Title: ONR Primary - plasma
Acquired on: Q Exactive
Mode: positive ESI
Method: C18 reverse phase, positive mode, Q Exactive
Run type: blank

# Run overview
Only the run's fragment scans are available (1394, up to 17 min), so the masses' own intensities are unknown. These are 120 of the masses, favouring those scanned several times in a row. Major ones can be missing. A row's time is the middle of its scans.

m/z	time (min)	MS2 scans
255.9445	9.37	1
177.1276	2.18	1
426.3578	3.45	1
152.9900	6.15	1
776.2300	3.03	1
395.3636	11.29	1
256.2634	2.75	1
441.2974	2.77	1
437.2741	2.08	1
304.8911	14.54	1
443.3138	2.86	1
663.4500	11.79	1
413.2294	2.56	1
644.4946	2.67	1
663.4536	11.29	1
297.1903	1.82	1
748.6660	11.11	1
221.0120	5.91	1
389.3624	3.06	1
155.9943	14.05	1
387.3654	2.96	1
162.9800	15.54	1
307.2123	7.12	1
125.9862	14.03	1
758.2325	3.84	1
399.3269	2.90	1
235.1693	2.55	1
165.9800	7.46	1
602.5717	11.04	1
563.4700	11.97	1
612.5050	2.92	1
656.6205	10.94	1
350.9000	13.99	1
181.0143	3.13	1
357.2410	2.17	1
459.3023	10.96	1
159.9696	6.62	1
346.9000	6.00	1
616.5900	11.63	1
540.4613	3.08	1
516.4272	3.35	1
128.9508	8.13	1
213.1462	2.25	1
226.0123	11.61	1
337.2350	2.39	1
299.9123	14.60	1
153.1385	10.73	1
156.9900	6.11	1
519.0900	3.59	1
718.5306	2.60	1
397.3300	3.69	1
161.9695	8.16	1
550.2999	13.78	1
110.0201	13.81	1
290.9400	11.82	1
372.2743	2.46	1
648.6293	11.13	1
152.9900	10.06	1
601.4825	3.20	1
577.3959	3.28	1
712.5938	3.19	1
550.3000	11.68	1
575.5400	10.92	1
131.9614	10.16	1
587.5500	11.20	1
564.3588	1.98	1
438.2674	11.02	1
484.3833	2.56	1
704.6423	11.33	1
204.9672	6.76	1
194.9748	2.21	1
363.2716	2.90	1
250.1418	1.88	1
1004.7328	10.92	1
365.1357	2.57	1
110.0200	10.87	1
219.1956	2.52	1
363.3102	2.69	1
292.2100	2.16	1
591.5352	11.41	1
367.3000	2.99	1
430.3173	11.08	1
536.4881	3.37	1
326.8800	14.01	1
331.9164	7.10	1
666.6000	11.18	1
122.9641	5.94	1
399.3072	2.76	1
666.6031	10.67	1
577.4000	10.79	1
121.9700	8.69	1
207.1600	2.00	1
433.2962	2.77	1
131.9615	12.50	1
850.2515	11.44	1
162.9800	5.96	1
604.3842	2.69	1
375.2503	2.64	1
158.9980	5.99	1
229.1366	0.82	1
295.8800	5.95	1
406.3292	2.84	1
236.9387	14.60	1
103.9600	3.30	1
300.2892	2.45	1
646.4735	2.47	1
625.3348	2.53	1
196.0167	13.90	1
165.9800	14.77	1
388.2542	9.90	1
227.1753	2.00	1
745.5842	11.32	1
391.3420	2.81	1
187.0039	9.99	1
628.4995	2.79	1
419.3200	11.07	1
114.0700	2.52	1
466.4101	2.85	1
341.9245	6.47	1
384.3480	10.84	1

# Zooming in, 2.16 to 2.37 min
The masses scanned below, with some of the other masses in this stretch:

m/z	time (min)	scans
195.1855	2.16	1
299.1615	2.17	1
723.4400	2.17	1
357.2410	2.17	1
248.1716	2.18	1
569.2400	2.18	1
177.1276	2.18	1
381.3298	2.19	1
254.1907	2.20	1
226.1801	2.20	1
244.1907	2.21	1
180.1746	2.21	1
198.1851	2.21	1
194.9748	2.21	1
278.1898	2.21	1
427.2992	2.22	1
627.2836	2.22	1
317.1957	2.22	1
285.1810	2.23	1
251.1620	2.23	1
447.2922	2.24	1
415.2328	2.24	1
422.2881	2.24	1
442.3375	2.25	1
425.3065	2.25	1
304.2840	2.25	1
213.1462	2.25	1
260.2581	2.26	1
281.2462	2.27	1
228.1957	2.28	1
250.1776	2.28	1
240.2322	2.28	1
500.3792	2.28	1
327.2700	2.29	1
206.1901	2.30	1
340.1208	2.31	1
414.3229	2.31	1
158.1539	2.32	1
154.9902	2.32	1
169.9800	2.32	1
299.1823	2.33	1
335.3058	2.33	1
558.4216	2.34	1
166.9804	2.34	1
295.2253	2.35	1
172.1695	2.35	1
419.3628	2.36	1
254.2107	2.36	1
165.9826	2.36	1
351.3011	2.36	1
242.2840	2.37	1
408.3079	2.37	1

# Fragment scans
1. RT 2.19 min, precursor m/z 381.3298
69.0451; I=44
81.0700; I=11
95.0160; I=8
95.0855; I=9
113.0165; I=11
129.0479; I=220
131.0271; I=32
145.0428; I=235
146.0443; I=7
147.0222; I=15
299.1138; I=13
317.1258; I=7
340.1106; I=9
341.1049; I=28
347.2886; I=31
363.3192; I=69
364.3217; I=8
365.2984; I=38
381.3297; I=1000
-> Neutral losses: H2O to 363.3192. Fragments with one fitting formula: 69.0451 C3H5N2+.

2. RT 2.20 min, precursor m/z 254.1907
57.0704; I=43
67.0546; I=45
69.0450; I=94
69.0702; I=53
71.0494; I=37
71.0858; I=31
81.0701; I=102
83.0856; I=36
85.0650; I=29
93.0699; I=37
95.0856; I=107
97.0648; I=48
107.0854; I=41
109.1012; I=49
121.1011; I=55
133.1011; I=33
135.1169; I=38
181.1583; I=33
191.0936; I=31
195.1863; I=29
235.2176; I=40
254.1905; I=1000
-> Fragments with one fitting formula: 135.1169 C10H15+, 133.1011 C10H13+, 121.1011 C9H13+, 109.1012 C8H13+, 107.0854 C8H11+, 95.0856 C7H11+, 93.0699 C7H9+, 83.0856 C6H11+, 81.0701 C6H9+, 71.0858 C5H11+, 69.0702 C5H9+, 67.0546 C5H7+, 57.0704 C4H9+.

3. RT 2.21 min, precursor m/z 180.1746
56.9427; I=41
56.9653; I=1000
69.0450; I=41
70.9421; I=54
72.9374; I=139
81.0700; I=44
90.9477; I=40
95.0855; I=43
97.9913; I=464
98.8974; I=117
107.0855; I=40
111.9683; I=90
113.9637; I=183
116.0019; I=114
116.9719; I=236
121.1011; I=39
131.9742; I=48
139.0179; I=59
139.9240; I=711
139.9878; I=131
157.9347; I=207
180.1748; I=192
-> Best ion formula, uncertain: C12H22N+. Possibly formed in the source. Much of the strong signal is not assigned to this ion.

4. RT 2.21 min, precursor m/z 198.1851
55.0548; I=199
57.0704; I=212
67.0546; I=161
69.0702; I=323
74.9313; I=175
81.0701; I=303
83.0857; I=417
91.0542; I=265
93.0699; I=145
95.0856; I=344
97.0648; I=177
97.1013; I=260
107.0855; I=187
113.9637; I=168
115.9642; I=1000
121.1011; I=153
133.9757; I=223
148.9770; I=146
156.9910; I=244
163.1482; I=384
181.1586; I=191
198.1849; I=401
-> The ion is C12H24NO+.
Peak assignments: 198.1849 precursor; 181.1586 C12H21O+ (NH3 lost); 163.1482 C12H19+ (H2O + NH3 lost); 121.1011 C9H13+; 107.0855 C8H11+; 97.1013 C7H13+ (C5H11NO lost); 97.0648 C6H9O+ (C6H15N lost); 95.0856 C7H11+ (C5H13NO lost); 93.0699 C7H9+; 91.0542 C7H7+; 83.0857 C6H11+ (C6H13NO lost); 81.0701 C6H9+ (C6H15NO lost); 69.0702 C5H9+ (C7H15NO lost); 67.0546 C5H7+ (C7H17NO lost); 57.0704 C4H9+ (C8H15NO lost); 55.0548 C4H7+ (C8H17NO lost)

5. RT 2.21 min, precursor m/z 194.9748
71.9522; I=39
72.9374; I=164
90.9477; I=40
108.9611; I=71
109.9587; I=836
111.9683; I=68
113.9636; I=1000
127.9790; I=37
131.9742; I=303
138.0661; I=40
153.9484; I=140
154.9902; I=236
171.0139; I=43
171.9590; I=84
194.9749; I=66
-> Likely inorganic or metal-containing ion.

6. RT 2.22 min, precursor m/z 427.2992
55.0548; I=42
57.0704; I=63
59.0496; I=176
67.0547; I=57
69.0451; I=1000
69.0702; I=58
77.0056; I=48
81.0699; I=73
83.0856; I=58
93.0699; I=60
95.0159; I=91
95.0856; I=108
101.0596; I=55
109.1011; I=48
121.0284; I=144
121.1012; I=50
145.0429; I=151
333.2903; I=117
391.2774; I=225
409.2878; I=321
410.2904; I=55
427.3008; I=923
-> Best ion formula, uncertain: C23H43N2O3S+.
Peak assignments: 427.3008 precursor; 409.2878 C23H41N2O2S+ (H2O lost); 391.2774 C23H39N2OS+ (2 H2O lost); 333.2903 C21H37N2O+ (C2H6O2S lost); 145.0429 C5H9N2OS+; 121.1012 C9H13+; 121.0284 C7H5O2+; 109.1011 C8H13+; 101.0596 C5H9O2+; 95.0856 C7H11+; 95.0159 C2H7O2S+; 93.0699 C7H9+; 83.0856 C6H11+; 81.0699 C6H9+; 77.0056 C2H5OS+; 69.0702 C5H9+; 69.0451 C3H5N2+; 67.0547 C5H7+; 59.0496 C3H7O+; 57.0704 C4H9+; 55.0548 C4H7+

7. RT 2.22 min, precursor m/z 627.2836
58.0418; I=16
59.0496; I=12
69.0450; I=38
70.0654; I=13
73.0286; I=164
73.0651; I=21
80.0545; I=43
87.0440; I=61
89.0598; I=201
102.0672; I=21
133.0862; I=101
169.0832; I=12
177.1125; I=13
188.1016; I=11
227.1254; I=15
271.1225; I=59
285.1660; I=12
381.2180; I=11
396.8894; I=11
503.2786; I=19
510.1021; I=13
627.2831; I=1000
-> Fragments with one fitting formula: 133.0862 C6H13O3+, 89.0598 C4H9O2+, 87.0440 C4H7O2+, 73.0651 C4H9O+, 73.0286 C3H5O2+, 70.0654 C4H8N+, 69.0450 C3H5N2+, 59.0496 C3H7O+. Commonly read as 133.0862 (polyethylene glycol unit), 89.0598 (polyethylene glycol unit), though other structures fit.

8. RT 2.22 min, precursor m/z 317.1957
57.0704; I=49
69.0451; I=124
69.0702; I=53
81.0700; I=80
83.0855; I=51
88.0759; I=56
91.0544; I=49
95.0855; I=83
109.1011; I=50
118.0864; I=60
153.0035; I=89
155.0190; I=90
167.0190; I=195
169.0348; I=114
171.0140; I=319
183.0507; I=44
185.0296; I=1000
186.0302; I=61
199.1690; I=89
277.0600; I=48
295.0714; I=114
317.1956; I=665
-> Fragments with one fitting formula: 118.0864 C5H12NO2+, 109.1011 C8H13+, 95.0855 C7H11+, 88.0759 C4H10NO+, 83.0855 C6H11+, 81.0700 C6H9+, 69.0702 C5H9+, 69.0451 C3H5N2+.

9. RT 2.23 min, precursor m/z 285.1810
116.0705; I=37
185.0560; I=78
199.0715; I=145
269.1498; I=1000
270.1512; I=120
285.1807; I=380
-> Best ion formula, uncertain: C14H25N2O4+. The call may need more than this one scan.
Peak assignments: 285.1807 precursor; 269.1498 C13H21N2O4+ (CH4 lost); 199.0715 C8H11N2O4+ (C6H14 lost); 185.0560 C7H9N2O4+ (C7H16 lost)

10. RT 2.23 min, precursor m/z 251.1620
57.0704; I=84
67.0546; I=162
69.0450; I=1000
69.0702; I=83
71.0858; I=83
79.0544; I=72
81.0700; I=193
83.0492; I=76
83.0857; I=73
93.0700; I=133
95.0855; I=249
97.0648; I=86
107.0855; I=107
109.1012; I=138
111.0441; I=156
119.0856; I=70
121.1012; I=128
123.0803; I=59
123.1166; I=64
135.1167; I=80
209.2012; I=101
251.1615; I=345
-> Fragments with one fitting formula: 135.1167 C10H15+, 123.1166 C9H15+, 109.1012 C8H13+, 97.0648 C6H9O+, 95.0855 C7H11+, 83.0857 C6H11+, 83.0492 C5H7O+, 81.0700 C6H9+, 71.0858 C5H11+, 69.0702 C5H9+, 67.0546 C5H7+, 57.0704 C4H9+.

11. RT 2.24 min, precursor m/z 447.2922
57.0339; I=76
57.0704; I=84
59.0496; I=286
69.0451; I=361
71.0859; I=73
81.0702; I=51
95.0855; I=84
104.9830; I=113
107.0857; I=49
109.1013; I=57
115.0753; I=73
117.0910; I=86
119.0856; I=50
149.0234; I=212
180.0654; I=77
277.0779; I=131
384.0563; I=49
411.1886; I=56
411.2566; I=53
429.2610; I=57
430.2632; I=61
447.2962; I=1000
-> Fragments with one fitting formula: 119.0856 C9H11+, 117.0910 C6H13O2+, 115.0753 C6H11O2+, 109.1013 C8H13+, 107.0857 C8H11+, 95.0855 C7H11+, 81.0702 C6H9+, 71.0859 C5H11+, 69.0451 C3H5N2+, 59.0496 C3H7O+, 57.0704 C4H9+, 57.0339 C3H5O+.

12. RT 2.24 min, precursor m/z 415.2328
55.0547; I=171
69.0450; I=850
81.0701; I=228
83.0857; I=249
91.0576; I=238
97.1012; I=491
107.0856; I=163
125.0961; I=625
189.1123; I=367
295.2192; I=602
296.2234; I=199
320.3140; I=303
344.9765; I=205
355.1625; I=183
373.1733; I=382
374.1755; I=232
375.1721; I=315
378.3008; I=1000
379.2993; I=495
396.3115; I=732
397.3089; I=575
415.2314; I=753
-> Fragments with one fitting formula: 125.0961 C8H13O+, 107.0856 C8H11+, 97.1012 C7H13+, 83.0857 C6H11+, 81.0701 C6H9+, 69.0450 C3H5N2+, 55.0547 C4H7+.

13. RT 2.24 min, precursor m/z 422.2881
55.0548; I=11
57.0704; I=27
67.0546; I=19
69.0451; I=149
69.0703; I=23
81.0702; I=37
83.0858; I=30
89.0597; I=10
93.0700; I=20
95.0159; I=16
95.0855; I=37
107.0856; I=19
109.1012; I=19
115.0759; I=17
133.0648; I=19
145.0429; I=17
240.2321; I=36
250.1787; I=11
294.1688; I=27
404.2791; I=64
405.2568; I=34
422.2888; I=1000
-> Fragments with one fitting formula: 115.0759 C6H11O2+, 109.1012 C8H13+, 107.0856 C8H11+, 95.0855 C7H11+, 93.0700 C7H9+, 89.0597 C4H9O2+, 83.0858 C6H11+, 81.0702 C6H9+, 69.0703 C5H9+, 69.0451 C3H5N2+, 67.0546 C5H7+, 57.0704 C4H9+, 55.0548 C4H7+.

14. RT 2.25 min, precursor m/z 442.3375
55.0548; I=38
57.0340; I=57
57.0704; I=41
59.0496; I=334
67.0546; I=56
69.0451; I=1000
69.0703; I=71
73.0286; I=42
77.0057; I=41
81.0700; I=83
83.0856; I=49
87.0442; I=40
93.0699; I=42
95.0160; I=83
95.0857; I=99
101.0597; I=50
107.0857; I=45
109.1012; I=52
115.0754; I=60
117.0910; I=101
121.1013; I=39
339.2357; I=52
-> Fragments with one fitting formula: 117.0910 C6H13O2+, 115.0754 C6H11O2+, 109.1012 C8H13+, 95.0857 C7H11+, 81.0700 C6H9+, 69.0703 C5H9+, 69.0451 C3H5N2+, 67.0546 C5H7+, 59.0496 C3H7O+, 57.0340 C3H5O+.

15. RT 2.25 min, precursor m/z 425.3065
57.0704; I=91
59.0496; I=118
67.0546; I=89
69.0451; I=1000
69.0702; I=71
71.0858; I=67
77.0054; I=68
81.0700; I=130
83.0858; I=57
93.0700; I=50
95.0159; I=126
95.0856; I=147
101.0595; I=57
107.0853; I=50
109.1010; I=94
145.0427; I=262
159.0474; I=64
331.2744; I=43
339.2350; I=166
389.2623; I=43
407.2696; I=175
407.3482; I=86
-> Fragments with one fitting formula: 109.1010 C8H13+, 101.0595 C5H9O2+, 95.0856 C7H11+, 93.0700 C7H9+, 83.0858 C6H11+, 81.0700 C6H9+, 71.0858 C5H11+, 69.0702 C5H9+, 69.0451 C3H5N2+, 67.0546 C5H7+, 59.0496 C3H7O+, 57.0704 C4H9+.

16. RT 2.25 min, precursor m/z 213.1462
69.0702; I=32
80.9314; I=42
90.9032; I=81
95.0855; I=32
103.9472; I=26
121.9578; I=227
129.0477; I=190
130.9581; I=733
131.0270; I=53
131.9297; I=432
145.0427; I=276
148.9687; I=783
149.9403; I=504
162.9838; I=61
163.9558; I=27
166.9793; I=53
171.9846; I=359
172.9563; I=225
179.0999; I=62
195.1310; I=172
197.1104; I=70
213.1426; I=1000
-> Likely inorganic or metal-containing ion.

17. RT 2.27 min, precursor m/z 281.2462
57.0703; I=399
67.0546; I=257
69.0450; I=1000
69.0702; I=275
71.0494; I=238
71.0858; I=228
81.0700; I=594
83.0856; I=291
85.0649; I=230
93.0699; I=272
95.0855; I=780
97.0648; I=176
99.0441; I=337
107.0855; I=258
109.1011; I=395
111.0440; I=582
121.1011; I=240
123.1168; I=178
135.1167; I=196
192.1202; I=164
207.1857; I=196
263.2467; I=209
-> The ion is C18H33O2+.
Peak assignments: 135.1167 C10H15+ (C8H18O2 lost); 123.1168 C9H15+ (C9H18O2 lost); 121.1011 C9H13+ (C9H20O2 lost); 111.0440 C6H7O2+ (C12H26 lost); 109.1011 C8H13+ (C10H20O2 lost); 107.0855 C8H11+ (C10H22O2 lost); 99.0441 C5H7O2+ (C13H26 lost); 97.0648 C6H9O+ (C12H24O lost); 95.0855 C7H11+ (C11H22O2 lost); 93.0699 C7H9+ (C11H24O2 lost); 85.0649 C5H9O+ (C13H24O lost); 83.0856 C6H11+ (C12H22O2 lost); 81.0700 C6H9+; 71.0858 C5H11+; 69.0702 C5H9+; 67.0546 C5H7+; 57.0703 C4H9+

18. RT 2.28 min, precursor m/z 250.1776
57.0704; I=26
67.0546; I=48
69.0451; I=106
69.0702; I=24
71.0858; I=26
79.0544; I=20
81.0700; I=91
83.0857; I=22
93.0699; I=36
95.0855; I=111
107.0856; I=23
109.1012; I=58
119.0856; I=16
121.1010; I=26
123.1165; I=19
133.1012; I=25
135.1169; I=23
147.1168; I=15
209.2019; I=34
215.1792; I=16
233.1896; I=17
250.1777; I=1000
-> [M+Na]+ of C13H25NO2; a weak lead is 13-aminotridec-8-enoic acid, NCCCCC=CCCCCCCC(=O)O or something close to it. This ion alone may not settle the call.
Peak assignments: 250.1777 precursor; 147.1168 C11H15+; 135.1169 C10H15+; 133.1012 C10H13+; 123.1165 C9H15+ (C4H10NNaO2 lost); 121.1010 C9H13+; 119.0856 C9H11+; 109.1012 C8H13+ (C5H12NNaO2 lost); 107.0856 C8H11+; 95.0855 C7H11+ (C6H14NNaO2 lost); 93.0699 C7H9+; 83.0857 C6H11+ (C7H14NNaO2 lost); 81.0700 C6H9+ (C7H16NNaO2 lost); 79.0544 C6H7+; 71.0858 C5H11+ (C8H14NNaO2 lost); 69.0702 C5H9+ (C8H16NNaO2 lost); 67.0546 C5H7+ (C8H18NNaO2 lost); 57.0704 C4H9+ (C9H16NNaO2 lost)

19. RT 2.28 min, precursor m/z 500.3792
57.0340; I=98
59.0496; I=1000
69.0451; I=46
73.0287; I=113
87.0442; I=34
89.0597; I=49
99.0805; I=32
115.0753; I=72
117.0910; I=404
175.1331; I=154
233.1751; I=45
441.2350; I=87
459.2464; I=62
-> [M+NH4]+ of C24H50O9, probably PPG (8), CC(O)COC(C)COC(C)COC(C)COC(C)COC(C)COC(C)COC(C)CO.
Peak assignments: 233.1751 C12H25O4+; 175.1331 C9H19O3+; 117.0910 C6H13O2+; 115.0753 C6H11O2+; 89.0597 C4H9O2+; 73.0287 C3H5O2+; 59.0496 C3H7O+; 57.0340 C3H5O+
Ranked candidates for C24H50O9 [M+NH4]+: 0.70 PPG (8), CC(O)COC(C)COC(C)COC(C)COC(C)COC(C)COC(C)COC(C)CO; 0.06 CC(O)COC(C)COC(C)COC(C)COCC(C)OCC(C)OCC(C)OCC(C)O; 0.24 other

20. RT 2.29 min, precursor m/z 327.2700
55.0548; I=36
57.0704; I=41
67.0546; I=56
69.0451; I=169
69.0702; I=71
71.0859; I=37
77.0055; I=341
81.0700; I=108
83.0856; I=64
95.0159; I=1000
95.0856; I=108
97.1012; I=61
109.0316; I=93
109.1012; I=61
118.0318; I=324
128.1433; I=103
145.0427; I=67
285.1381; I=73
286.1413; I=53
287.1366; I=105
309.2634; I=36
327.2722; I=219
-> Fragments with one fitting formula: 109.1012 C8H13+, 97.1012 C7H13+, 95.0856 C7H11+, 83.0856 C6H11+, 81.0700 C6H9+, 69.0702 C5H9+, 69.0451 C3H5N2+, 67.0546 C5H7+.

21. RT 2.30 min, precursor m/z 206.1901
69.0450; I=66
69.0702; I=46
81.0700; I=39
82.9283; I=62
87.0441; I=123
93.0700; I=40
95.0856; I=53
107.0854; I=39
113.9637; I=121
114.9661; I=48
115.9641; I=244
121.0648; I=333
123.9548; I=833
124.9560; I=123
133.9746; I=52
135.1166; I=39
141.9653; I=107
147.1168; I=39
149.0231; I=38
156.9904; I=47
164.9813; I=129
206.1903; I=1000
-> Fragments with one fitting formula: 95.0856 C7H11+, 69.0702 C5H9+.

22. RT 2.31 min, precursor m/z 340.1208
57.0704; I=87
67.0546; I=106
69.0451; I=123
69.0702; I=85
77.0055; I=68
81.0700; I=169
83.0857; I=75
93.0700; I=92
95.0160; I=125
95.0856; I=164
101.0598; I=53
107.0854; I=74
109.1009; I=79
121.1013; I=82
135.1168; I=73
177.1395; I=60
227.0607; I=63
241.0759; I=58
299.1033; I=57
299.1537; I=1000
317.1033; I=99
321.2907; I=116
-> Fragments with one fitting formula: 135.1168 C10H15+, 121.1013 C9H13+, 109.1009 C8H13+, 107.0854 C8H11+, 101.0598 C5H9O2+, 95.0856 C7H11+, 93.0700 C7H9+, 83.0857 C6H11+, 81.0700 C6H9+, 69.0702 C5H9+, 69.0451 C3H5N2+, 67.0546 C5H7+, 57.0704 C4H9+.

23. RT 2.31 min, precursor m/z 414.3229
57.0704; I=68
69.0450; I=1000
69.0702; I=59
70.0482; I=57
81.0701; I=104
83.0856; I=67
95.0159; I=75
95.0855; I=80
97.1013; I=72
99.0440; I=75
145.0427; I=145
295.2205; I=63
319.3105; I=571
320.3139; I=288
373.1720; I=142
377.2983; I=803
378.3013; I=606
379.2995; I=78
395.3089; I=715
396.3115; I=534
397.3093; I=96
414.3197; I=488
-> Neutral losses: H2O to 396.3115, 2 H2O to 378.3013. Fragments with one fitting formula: 99.0440 C5H7O2+, 97.1013 C7H13+, 95.0855 C7H11+, 83.0856 C6H11+, 81.0701 C6H9+, 69.0702 C5H9+, 69.0450 C3H5N2+, 57.0704 C4H9+.

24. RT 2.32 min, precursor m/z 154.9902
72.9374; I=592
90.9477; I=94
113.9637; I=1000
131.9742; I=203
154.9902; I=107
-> Likely inorganic or metal-containing ion.

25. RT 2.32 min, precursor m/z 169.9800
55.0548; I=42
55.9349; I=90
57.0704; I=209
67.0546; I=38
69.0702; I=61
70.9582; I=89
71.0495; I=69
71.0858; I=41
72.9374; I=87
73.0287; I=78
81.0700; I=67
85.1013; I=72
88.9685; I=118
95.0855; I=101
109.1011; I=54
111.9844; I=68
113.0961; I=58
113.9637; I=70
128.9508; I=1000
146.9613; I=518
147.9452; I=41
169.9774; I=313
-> No annotation.

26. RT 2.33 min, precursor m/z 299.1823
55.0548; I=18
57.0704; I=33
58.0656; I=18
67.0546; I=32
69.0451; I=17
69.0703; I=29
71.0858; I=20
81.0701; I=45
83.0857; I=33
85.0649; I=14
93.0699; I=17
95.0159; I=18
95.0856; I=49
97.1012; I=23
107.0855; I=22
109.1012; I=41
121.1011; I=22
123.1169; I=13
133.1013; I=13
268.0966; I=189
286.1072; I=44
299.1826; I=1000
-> Fragments with one fitting formula: 133.1013 C10H13+, 123.1169 C9H15+, 121.1011 C9H13+, 109.1012 C8H13+, 107.0855 C8H11+, 97.1012 C7H13+, 95.0856 C7H11+, 93.0699 C7H9+, 85.0649 C5H9O+, 83.0857 C6H11+, 81.0701 C6H9+, 71.0858 C5H11+, 69.0703 C5H9+, 69.0451 C3H5N2+, 67.0546 C5H7+, 58.0656 C3H8N+, 57.0704 C4H9+, 55.0548 C4H7+.

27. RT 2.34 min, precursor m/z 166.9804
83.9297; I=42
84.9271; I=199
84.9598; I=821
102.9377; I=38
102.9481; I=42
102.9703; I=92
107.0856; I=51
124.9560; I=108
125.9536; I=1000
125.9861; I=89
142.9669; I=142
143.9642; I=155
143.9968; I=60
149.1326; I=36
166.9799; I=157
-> Likely inorganic or metal-containing ion.

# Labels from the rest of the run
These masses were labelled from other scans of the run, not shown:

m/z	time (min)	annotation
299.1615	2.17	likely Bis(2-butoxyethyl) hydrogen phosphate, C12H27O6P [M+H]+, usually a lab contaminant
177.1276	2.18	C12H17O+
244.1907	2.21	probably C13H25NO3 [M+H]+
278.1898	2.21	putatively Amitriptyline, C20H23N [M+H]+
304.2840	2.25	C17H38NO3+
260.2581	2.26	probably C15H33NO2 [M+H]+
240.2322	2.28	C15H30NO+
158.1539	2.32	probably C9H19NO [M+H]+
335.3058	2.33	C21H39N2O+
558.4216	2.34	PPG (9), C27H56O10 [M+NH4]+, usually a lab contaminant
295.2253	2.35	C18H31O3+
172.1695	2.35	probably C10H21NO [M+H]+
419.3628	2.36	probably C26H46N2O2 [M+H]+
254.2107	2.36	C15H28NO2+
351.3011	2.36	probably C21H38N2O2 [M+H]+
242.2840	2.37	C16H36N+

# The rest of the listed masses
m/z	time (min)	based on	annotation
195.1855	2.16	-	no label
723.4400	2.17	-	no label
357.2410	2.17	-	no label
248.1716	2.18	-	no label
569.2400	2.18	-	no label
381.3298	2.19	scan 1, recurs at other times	no label (perhaps background, or a peak's tail)
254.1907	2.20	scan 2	no label
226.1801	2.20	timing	probably [M+H-H2O]+ of the molecule that gives 244.1907 (C13H25NO3)
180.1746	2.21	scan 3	tentatively C12H22N+ (the spectrum may be mixed)
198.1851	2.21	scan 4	C12H24NO+
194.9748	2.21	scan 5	probably an inorganic or metal-containing ion
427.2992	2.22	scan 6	tentatively C23H43N2O3S+
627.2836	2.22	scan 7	no label
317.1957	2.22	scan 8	no label
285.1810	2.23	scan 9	tentatively C14H25N2O4+
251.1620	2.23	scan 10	no label
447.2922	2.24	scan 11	no label
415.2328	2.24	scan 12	no label
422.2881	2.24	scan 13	no label
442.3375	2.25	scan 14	no label
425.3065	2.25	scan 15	no label
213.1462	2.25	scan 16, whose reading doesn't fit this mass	no label
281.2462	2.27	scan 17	C18H33O2+
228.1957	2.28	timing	probably [M+H]+ of the molecule that gives 250.1776 (tentatively 13-aminotridec-8-enoic acid or an isomer)
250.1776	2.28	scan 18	tentatively 13-aminotridec-8-enoic acid or an isomer, C13H25NO2 [M+Na]+
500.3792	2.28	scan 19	likely PPG (8), C24H50O9 [M+NH4]+, usually a lab contaminant
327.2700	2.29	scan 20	no label
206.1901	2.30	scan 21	no label
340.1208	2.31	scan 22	no label
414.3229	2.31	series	likely an ethoxylated polymer, in a series with steps of C2H4O
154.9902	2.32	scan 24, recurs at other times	probably an inorganic or metal-containing ion (perhaps background, or a peak's tail)
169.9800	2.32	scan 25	no label
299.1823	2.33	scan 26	no label
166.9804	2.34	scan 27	probably an inorganic or metal-containing ion
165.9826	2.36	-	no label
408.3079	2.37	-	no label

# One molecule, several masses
- At 2.21 min, 2 masses probably come from one molecule, C13H25NO3: 244.1907 [M+H]+ and 226.1801 [M+H-H2O]+.
- At 2.28 min, 2 masses probably come from one molecule, tentatively 13-aminotridec-8-enoic acid or an isomer (C13H25NO2): 250.1776 [M+Na]+ and 228.1957 [M+H]+.